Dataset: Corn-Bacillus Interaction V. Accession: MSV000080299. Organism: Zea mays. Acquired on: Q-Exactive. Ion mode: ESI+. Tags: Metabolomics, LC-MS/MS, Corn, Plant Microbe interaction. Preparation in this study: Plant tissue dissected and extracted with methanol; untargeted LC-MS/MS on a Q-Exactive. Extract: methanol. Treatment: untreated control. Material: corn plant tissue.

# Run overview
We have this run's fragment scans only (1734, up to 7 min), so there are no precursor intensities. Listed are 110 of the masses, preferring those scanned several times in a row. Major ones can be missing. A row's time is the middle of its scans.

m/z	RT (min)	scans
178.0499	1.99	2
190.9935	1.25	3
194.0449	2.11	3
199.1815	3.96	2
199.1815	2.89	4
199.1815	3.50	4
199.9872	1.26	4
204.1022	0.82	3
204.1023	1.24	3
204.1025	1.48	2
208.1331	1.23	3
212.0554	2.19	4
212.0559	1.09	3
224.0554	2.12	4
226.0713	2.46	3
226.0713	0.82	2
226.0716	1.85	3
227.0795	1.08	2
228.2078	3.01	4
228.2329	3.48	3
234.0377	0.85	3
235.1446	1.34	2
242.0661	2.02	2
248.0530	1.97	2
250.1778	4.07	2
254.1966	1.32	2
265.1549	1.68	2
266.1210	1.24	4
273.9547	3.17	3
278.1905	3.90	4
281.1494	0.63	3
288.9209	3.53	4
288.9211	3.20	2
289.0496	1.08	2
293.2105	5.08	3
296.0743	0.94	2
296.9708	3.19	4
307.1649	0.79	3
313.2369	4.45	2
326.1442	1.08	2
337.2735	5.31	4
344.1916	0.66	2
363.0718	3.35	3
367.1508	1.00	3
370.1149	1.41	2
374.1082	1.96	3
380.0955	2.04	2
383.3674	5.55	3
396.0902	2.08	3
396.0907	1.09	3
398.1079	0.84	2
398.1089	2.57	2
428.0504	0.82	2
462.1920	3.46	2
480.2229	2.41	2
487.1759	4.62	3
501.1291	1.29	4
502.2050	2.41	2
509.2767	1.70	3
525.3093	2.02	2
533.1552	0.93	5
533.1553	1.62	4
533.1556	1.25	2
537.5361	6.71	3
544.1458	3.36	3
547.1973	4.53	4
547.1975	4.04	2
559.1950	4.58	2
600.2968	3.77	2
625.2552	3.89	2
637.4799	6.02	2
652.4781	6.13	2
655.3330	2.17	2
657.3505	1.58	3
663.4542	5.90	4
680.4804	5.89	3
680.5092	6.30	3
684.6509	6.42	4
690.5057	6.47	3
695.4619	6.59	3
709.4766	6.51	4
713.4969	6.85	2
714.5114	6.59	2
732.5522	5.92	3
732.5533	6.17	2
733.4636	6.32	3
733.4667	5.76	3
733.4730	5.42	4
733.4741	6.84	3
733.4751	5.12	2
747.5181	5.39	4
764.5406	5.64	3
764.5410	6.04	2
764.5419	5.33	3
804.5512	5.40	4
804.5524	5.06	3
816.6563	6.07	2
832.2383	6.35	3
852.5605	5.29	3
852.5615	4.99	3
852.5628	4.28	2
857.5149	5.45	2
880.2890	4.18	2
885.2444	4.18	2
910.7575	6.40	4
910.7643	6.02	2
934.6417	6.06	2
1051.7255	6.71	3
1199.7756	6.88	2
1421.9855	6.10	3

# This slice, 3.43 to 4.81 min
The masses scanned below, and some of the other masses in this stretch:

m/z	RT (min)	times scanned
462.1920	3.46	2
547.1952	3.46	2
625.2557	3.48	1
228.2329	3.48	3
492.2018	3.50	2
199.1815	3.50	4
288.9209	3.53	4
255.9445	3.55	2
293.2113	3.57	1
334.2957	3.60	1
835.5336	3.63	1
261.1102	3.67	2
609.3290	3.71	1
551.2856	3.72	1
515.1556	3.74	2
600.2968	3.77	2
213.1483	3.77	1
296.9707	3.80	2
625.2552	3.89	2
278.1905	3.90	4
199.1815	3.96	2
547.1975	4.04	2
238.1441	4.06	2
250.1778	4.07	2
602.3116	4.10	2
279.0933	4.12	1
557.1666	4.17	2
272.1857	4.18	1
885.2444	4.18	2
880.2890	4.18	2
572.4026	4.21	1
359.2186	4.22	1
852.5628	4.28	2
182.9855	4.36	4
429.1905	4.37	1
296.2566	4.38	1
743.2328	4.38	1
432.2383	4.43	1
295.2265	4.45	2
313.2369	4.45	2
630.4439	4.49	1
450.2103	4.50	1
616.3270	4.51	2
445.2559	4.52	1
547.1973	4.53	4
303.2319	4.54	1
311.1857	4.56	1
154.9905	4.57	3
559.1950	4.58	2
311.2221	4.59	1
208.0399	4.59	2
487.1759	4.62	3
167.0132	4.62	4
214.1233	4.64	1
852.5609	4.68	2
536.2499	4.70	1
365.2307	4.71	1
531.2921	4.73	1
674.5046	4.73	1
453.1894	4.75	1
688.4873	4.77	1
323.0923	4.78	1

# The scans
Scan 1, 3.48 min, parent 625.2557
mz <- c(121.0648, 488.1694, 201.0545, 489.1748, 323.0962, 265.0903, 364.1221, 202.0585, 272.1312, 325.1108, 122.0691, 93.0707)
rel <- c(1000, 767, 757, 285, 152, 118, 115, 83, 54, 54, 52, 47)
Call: Ion C36H37N2O8+, likely [M+H]+ of C36H36N2O8; structure open.
Chance of each structure for C36H36N2O8 [M+H]+:
- Cannabisin D, COc1cc(C2c3cc(O)c(OC)cc3C=C(C(=O)NCCc3ccc(O)cc3)C2C(=O)NCCc2ccc(O)cc2)ccc1O (10%)
- Grossamide or its isomer, COc1cc(C2Oc3c(OC)cc(C=CC(=O)NCCc4ccc(O)cc4)cc3C2C(=O)NCCc2ccc(O)cc2)ccc1O (9%)
- Heliotropamide, COc1cc(C=C2C(=O)N(CCc3ccc(O)cc3)C(c3ccc(O)c(OC)c3)C2C(=O)NCCc2ccc(O)cc2)ccc1O (5%)
- COc1cc(C=C(C(=O)NCCc2ccc(O)cc2)C(=Cc2ccc(O)c(OC)c2)C(=O)NCCc2ccc(O)cc2)ccc1O (5%)
- COc1cc(C2c3cc(O)c(OC)cc3C(=CC(=O)NCCc3ccc(O)cc3)C2C(=O)NCCc2ccc(O)cc2)ccc1O (5%)
- not listed (66%)
Annotated peaks:
- m/z 488.1694 C28H26NO7+
- m/z 364.1221 C24H16N2O2+•
- m/z 323.0962 C22H13NO2+•
- m/z 265.0903 C20H11N+•
- m/z 201.0545 C12H9O3+
- m/z 121.0648 C8H9O+
- m/z 93.0707 C7H9+

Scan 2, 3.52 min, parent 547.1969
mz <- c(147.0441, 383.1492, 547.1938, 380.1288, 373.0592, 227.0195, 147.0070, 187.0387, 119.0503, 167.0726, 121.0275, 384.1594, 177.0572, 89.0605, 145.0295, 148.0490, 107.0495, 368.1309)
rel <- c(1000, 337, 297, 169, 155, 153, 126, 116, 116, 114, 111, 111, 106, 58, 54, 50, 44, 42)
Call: Ion formula C31H31O9+; adduct and structure open.
Annotated peaks:
- m/z 547.1938 C31H31O9+ (precursor)
- m/z 383.1492 C22H23O6+
- m/z 227.0195 C9H7O7+
- m/z 187.0387 C11H7O3+
- m/z 147.0441 C9H7O2+
- m/z 121.0275 C7H5O2+
- m/z 107.0495 C7H7O+

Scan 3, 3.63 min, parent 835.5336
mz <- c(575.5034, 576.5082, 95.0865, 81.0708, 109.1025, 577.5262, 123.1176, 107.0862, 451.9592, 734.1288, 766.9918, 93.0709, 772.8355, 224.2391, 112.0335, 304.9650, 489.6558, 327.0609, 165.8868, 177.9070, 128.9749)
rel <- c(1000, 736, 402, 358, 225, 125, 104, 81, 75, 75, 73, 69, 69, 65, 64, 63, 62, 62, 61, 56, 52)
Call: Ion C43H80O13P+, likely [M+H]+ of C43H79O13P; structure open. Likely class: Glycerophospholipids.
Annotated peaks:
- m/z 576.5082 C37H68O4+•
- m/z 575.5034 C37H67O4+
- m/z 123.1176 C9H15+
- m/z 107.0862 C8H11+
- m/z 95.0865 C7H11+
- m/z 93.0709 C7H9+
- m/z 81.0708 C6H9+

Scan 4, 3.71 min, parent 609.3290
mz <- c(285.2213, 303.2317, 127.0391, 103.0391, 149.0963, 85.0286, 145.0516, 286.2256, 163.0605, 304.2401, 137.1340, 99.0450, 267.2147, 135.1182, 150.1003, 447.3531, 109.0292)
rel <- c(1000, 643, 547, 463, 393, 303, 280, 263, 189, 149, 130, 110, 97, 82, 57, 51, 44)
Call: Ion formula C32H49O11+; adduct and structure open.
Annotated peaks:
- m/z 304.2401 C20H32O2+•
- m/z 303.2317 C20H31O2+
- m/z 285.2213 C20H29O+
- m/z 163.0605 C6H11O5+
- m/z 149.0963 C10H13O+
- m/z 127.0391 C6H7O3+
- m/z 109.0292 C6H5O2+
- m/z 103.0391 C4H7O3+
- m/z 99.0450 C5H7O2+
- m/z 85.0286 C4H5O2+

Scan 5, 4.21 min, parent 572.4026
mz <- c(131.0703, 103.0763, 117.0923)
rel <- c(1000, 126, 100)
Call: Ion C27H58NO11+, likely [M+NH4]+ of C27H54O11; structure open.
Chance of each structure for C27H54O11 [M+NH4]+:
- CC(O)COC(C)COC(C)COC(C)COC(C)COC(C)COC(C)COC(C)COC(C)C(=O)O (in silico) (21%)
- CC(O)COC(C)COC(C)COC(C)C(=O)OC(C)COC(C)COC(C)COC(C)COC(C)CO (6%)
- CC(O)COC(C)COC(C)COC(C)COC(C)COC(C)COC(C)COC(C)COCCC(=O)O (4%)
- not listed (69%)
Annotated peaks:
- m/z 131.0703 C6H11O3+
- m/z 103.0763 C5H11O2+

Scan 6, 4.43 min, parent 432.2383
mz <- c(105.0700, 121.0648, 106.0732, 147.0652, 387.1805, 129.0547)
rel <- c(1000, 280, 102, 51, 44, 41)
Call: Ion C24H34NO6+, likely [M+NH4]+ of C24H30O6; structure open.
Annotated peaks:
- m/z 387.1805 C22H27O6+
- m/z 147.0652 C6H11O4+
- m/z 129.0547 C6H9O3+
- m/z 121.0648 C8H9O+
- m/z 105.0700 C8H9+

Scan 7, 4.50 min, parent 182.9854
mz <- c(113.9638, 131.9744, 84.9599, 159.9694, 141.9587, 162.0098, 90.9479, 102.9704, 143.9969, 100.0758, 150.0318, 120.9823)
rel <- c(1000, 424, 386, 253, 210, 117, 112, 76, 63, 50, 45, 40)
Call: Reads as inorganic or metal-containing ion.

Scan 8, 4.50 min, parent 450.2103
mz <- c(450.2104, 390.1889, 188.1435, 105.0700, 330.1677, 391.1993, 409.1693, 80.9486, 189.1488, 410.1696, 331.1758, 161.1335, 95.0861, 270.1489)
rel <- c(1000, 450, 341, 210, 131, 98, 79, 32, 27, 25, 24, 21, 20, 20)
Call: Neutral losses: C2H4O2 to 390.1889. By mass alone: 105.0700 C8H9+. Tentative formulas, best first: C21H33NNaO8+, score 0.15.

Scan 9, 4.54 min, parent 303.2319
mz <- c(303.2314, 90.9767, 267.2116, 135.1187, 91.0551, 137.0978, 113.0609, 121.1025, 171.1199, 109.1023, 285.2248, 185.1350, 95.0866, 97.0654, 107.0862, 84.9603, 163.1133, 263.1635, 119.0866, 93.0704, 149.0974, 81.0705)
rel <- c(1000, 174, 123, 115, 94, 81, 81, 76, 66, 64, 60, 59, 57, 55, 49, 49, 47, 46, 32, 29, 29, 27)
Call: Ion formula C20H31O2+; adduct and structure open.

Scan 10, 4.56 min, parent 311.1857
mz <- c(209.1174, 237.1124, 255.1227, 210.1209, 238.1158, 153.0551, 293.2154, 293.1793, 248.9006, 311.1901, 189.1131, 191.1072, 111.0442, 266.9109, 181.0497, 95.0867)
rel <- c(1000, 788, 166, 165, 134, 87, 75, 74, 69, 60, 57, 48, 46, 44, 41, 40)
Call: Ion C17H27O5+, likely [M+H]+ of C17H26O5; structure open.
Annotated peaks:
- m/z 255.1227 C13H19O5+
- m/z 237.1124 C13H17O4+
- m/z 209.1174 C12H17O3+
- m/z 191.1072 C12H15O2+
- m/z 189.1131 C9H17O4+
- m/z 181.0497 C9H9O4+
- m/z 153.0551 C8H9O3+
- m/z 111.0442 C6H7O2+

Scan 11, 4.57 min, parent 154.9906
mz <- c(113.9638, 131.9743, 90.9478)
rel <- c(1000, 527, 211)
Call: Reads as inorganic or metal-containing ion.

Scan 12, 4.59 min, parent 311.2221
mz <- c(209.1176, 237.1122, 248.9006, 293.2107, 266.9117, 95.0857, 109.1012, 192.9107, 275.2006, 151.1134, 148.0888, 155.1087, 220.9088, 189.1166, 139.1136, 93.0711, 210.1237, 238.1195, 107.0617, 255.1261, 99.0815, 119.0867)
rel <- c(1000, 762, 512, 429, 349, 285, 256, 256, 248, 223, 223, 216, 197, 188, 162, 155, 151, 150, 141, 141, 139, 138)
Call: Ion formula C18H31O4+; adduct and structure open.

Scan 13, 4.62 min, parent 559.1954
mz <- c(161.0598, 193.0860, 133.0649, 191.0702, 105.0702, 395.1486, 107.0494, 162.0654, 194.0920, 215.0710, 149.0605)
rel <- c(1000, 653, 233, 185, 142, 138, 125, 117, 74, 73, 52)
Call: By mass alone: 107.0494 C7H7O+, 105.0702 C8H9+.

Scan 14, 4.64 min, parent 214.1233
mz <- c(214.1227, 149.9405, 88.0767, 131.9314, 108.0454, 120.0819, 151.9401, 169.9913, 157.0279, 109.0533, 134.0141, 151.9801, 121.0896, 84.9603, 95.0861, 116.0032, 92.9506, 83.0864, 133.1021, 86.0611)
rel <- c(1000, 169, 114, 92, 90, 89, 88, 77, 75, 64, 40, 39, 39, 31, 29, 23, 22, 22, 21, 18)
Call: Ion C14H16NO+, likely [M+H]+ of C14H15NO; structure open.

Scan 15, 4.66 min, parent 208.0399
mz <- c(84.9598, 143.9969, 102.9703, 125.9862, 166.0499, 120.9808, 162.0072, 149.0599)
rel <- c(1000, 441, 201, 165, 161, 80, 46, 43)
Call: Probably not a sample metabolite as such: calcium adduct ion, CaC7H10N3O2+.

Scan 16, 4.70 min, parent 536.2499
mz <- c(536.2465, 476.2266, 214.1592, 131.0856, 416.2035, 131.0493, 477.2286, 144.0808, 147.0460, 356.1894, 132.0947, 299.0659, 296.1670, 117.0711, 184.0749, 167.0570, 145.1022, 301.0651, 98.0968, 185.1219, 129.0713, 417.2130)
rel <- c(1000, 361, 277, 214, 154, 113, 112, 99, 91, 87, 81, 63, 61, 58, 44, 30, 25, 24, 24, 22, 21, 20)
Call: Neutral losses: C2H4O2 to 476.2266. By mass alone: 144.0808 C10H10N+, 131.0856 C10H11+, 98.0968 C6H12N+.

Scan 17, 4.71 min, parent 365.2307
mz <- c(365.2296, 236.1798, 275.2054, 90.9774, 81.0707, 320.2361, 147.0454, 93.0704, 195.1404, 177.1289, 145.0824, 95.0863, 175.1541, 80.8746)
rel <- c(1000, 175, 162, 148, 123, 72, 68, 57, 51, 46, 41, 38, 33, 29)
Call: Ion formula C19H34NaO5+; adduct and structure open. This ion alone may not settle the call.

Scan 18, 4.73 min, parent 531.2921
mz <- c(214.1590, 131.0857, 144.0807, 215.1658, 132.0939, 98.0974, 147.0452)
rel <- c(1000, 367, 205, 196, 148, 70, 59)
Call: By mass alone: 144.0807 C10H10N+, 131.0857 C10H11+, 98.0974 C6H12N+.

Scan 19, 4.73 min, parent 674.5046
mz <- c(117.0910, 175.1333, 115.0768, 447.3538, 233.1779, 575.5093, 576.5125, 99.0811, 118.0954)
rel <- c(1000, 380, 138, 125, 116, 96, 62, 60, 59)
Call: Tentatively PPG (11), CC(O)COC(C)COC(C)COC(C)COC(C)COC(C)COC(C)COC(C)COC(C)COC(C)COC(C)CO (C33H68O12, [M+NH4]+). Likely class: Organooxygen compounds.
Chance of each structure for C33H68O12 [M+NH4]+:
- PPG (11), CC(O)COC(C)COC(C)COC(C)COC(C)COC(C)COC(C)COC(C)COC(C)COC(C)COC(C)CO (69%)
- not listed (31%)
Annotated peaks:
- m/z 233.1779 C15H23NO+•
- m/z 175.1333 C9H19O3+
- m/z 117.0910 C6H13O2+
- m/z 99.0811 C6H11O+

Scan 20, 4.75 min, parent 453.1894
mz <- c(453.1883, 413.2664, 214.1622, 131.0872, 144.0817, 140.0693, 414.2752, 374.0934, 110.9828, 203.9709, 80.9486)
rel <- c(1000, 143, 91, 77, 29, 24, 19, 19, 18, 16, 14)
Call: Ion formula C24H30NaO7+; adduct and structure open. This ion alone may not settle the call.

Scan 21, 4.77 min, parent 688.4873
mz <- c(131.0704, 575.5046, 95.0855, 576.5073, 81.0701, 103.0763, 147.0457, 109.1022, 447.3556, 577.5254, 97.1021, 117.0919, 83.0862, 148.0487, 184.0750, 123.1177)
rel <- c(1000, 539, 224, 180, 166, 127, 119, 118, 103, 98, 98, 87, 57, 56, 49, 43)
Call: Ion C33H70NO13+, likely [M+NH4]+ of C33H66O13; structure open. A better scan would help confirm this.
Chance of each structure for C33H66O13 [M+NH4]+:
- CC(O)COC(C)COC(C)COC(C)COC(C)COC(C)COC(C)COC(C)COC(C)COC(C)COC(C)C(=O)O (in silico) (10%)
- CC(O)COC(C)COC(C)COC(C)COC(C)COC(C)COC(C)COC(C)COC(C)COC(C)COCCC(=O)O (5%)
- not listed (85%)
Annotated peaks:
- m/z 184.0750 C12H10NO+
- m/z 131.0704 C6H11O3+
- m/z 123.1177 C9H15+
- m/z 117.0919 C6H13O2+
- m/z 109.1022 C8H13+
- m/z 103.0763 C5H11O2+
- m/z 97.1021 C7H13+
- m/z 95.0855 C7H11+
- m/z 83.0862 C6H11+
- m/z 81.0701 C6H9+

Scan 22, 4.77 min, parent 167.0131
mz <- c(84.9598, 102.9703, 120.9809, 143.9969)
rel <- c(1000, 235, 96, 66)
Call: Probably not a sample metabolite as such: calcium adduct ion, CaC5H7N2O2+.

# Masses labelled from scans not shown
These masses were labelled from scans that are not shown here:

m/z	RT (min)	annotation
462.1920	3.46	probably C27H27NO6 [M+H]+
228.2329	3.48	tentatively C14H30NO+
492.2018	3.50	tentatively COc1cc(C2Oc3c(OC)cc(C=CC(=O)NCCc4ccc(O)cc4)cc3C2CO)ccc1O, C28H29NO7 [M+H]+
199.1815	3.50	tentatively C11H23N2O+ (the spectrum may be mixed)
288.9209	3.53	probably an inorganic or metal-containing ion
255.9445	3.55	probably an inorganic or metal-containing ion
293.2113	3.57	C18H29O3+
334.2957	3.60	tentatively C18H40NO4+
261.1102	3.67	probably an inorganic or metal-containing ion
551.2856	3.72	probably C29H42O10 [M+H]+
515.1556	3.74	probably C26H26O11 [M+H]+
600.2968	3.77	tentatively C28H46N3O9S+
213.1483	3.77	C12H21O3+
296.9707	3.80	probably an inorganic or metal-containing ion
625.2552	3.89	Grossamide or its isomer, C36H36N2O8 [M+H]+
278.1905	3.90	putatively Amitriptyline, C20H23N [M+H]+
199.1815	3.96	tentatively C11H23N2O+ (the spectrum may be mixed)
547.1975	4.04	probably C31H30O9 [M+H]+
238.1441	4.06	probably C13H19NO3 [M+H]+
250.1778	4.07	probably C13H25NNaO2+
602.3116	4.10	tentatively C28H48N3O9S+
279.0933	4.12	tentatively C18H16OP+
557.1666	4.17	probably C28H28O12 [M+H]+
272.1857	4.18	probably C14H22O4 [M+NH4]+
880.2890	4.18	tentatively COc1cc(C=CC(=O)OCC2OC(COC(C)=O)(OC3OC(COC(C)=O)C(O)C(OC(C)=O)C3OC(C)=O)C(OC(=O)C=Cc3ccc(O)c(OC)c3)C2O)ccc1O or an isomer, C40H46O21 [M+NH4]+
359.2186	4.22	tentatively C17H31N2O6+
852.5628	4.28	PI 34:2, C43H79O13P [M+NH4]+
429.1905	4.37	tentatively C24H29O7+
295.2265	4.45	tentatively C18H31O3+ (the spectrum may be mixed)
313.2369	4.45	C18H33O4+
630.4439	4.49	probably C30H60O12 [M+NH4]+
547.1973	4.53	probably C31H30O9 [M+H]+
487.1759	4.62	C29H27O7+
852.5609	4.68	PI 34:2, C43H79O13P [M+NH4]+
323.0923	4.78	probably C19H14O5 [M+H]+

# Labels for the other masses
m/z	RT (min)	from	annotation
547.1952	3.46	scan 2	C31H31O9+
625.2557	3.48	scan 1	probably C36H36N2O8 [M+H]+
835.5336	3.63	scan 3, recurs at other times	probably C43H79O13P [M+H]+ (perhaps background, or a peak's tail)
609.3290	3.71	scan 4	C32H49O11+
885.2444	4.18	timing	probably [M+Na]+ of the molecule that gives 880.2890 (C40H46O21)
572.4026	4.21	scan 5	probably C27H54O11 [M+NH4]+
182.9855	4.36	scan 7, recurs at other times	probably an inorganic or metal-containing ion (perhaps background, or a peak's tail)
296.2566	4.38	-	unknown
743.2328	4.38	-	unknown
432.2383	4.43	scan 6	probably C24H30O6 [M+NH4]+
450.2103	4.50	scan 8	unknown
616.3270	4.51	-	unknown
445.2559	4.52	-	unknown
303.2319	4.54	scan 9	probably C20H31O2+
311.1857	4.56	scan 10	probably C17H26O5 [M+H]+
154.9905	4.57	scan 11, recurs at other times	probably an inorganic or metal-containing ion (perhaps background, or a peak's tail)
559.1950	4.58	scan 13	unknown
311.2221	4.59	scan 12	probably C18H31O4+
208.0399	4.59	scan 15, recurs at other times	probably a calcium adduct ion (perhaps background, or a peak's tail)
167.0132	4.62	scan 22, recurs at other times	probably a calcium adduct ion (perhaps background, or a peak's tail)
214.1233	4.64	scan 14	probably C14H15NO [M+H]+
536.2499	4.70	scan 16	unknown
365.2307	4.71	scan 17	probably C19H34NaO5+
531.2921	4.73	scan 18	unknown
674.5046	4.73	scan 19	tentatively PPG (11), C33H68O12 [M+NH4]+, usually a lab contaminant
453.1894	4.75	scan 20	probably C24H30NaO7+
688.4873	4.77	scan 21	probably C33H66O13 [M+NH4]+

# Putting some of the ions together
- At 4.18 min, 2 masses probably come from one molecule, tentatively COc1cc(C=CC(=O)OCC2OC(COC(C)=O)(OC3OC(COC(C)=O)C(O)C(OC(C)=O)C3OC(C)=O)C(OC(=O)C=Cc3ccc(O)c(OC)c3)C2O)ccc1O or an isomer (C40H46O21): 880.2890 [M+NH4]+ and 885.2444 [M+Na]+.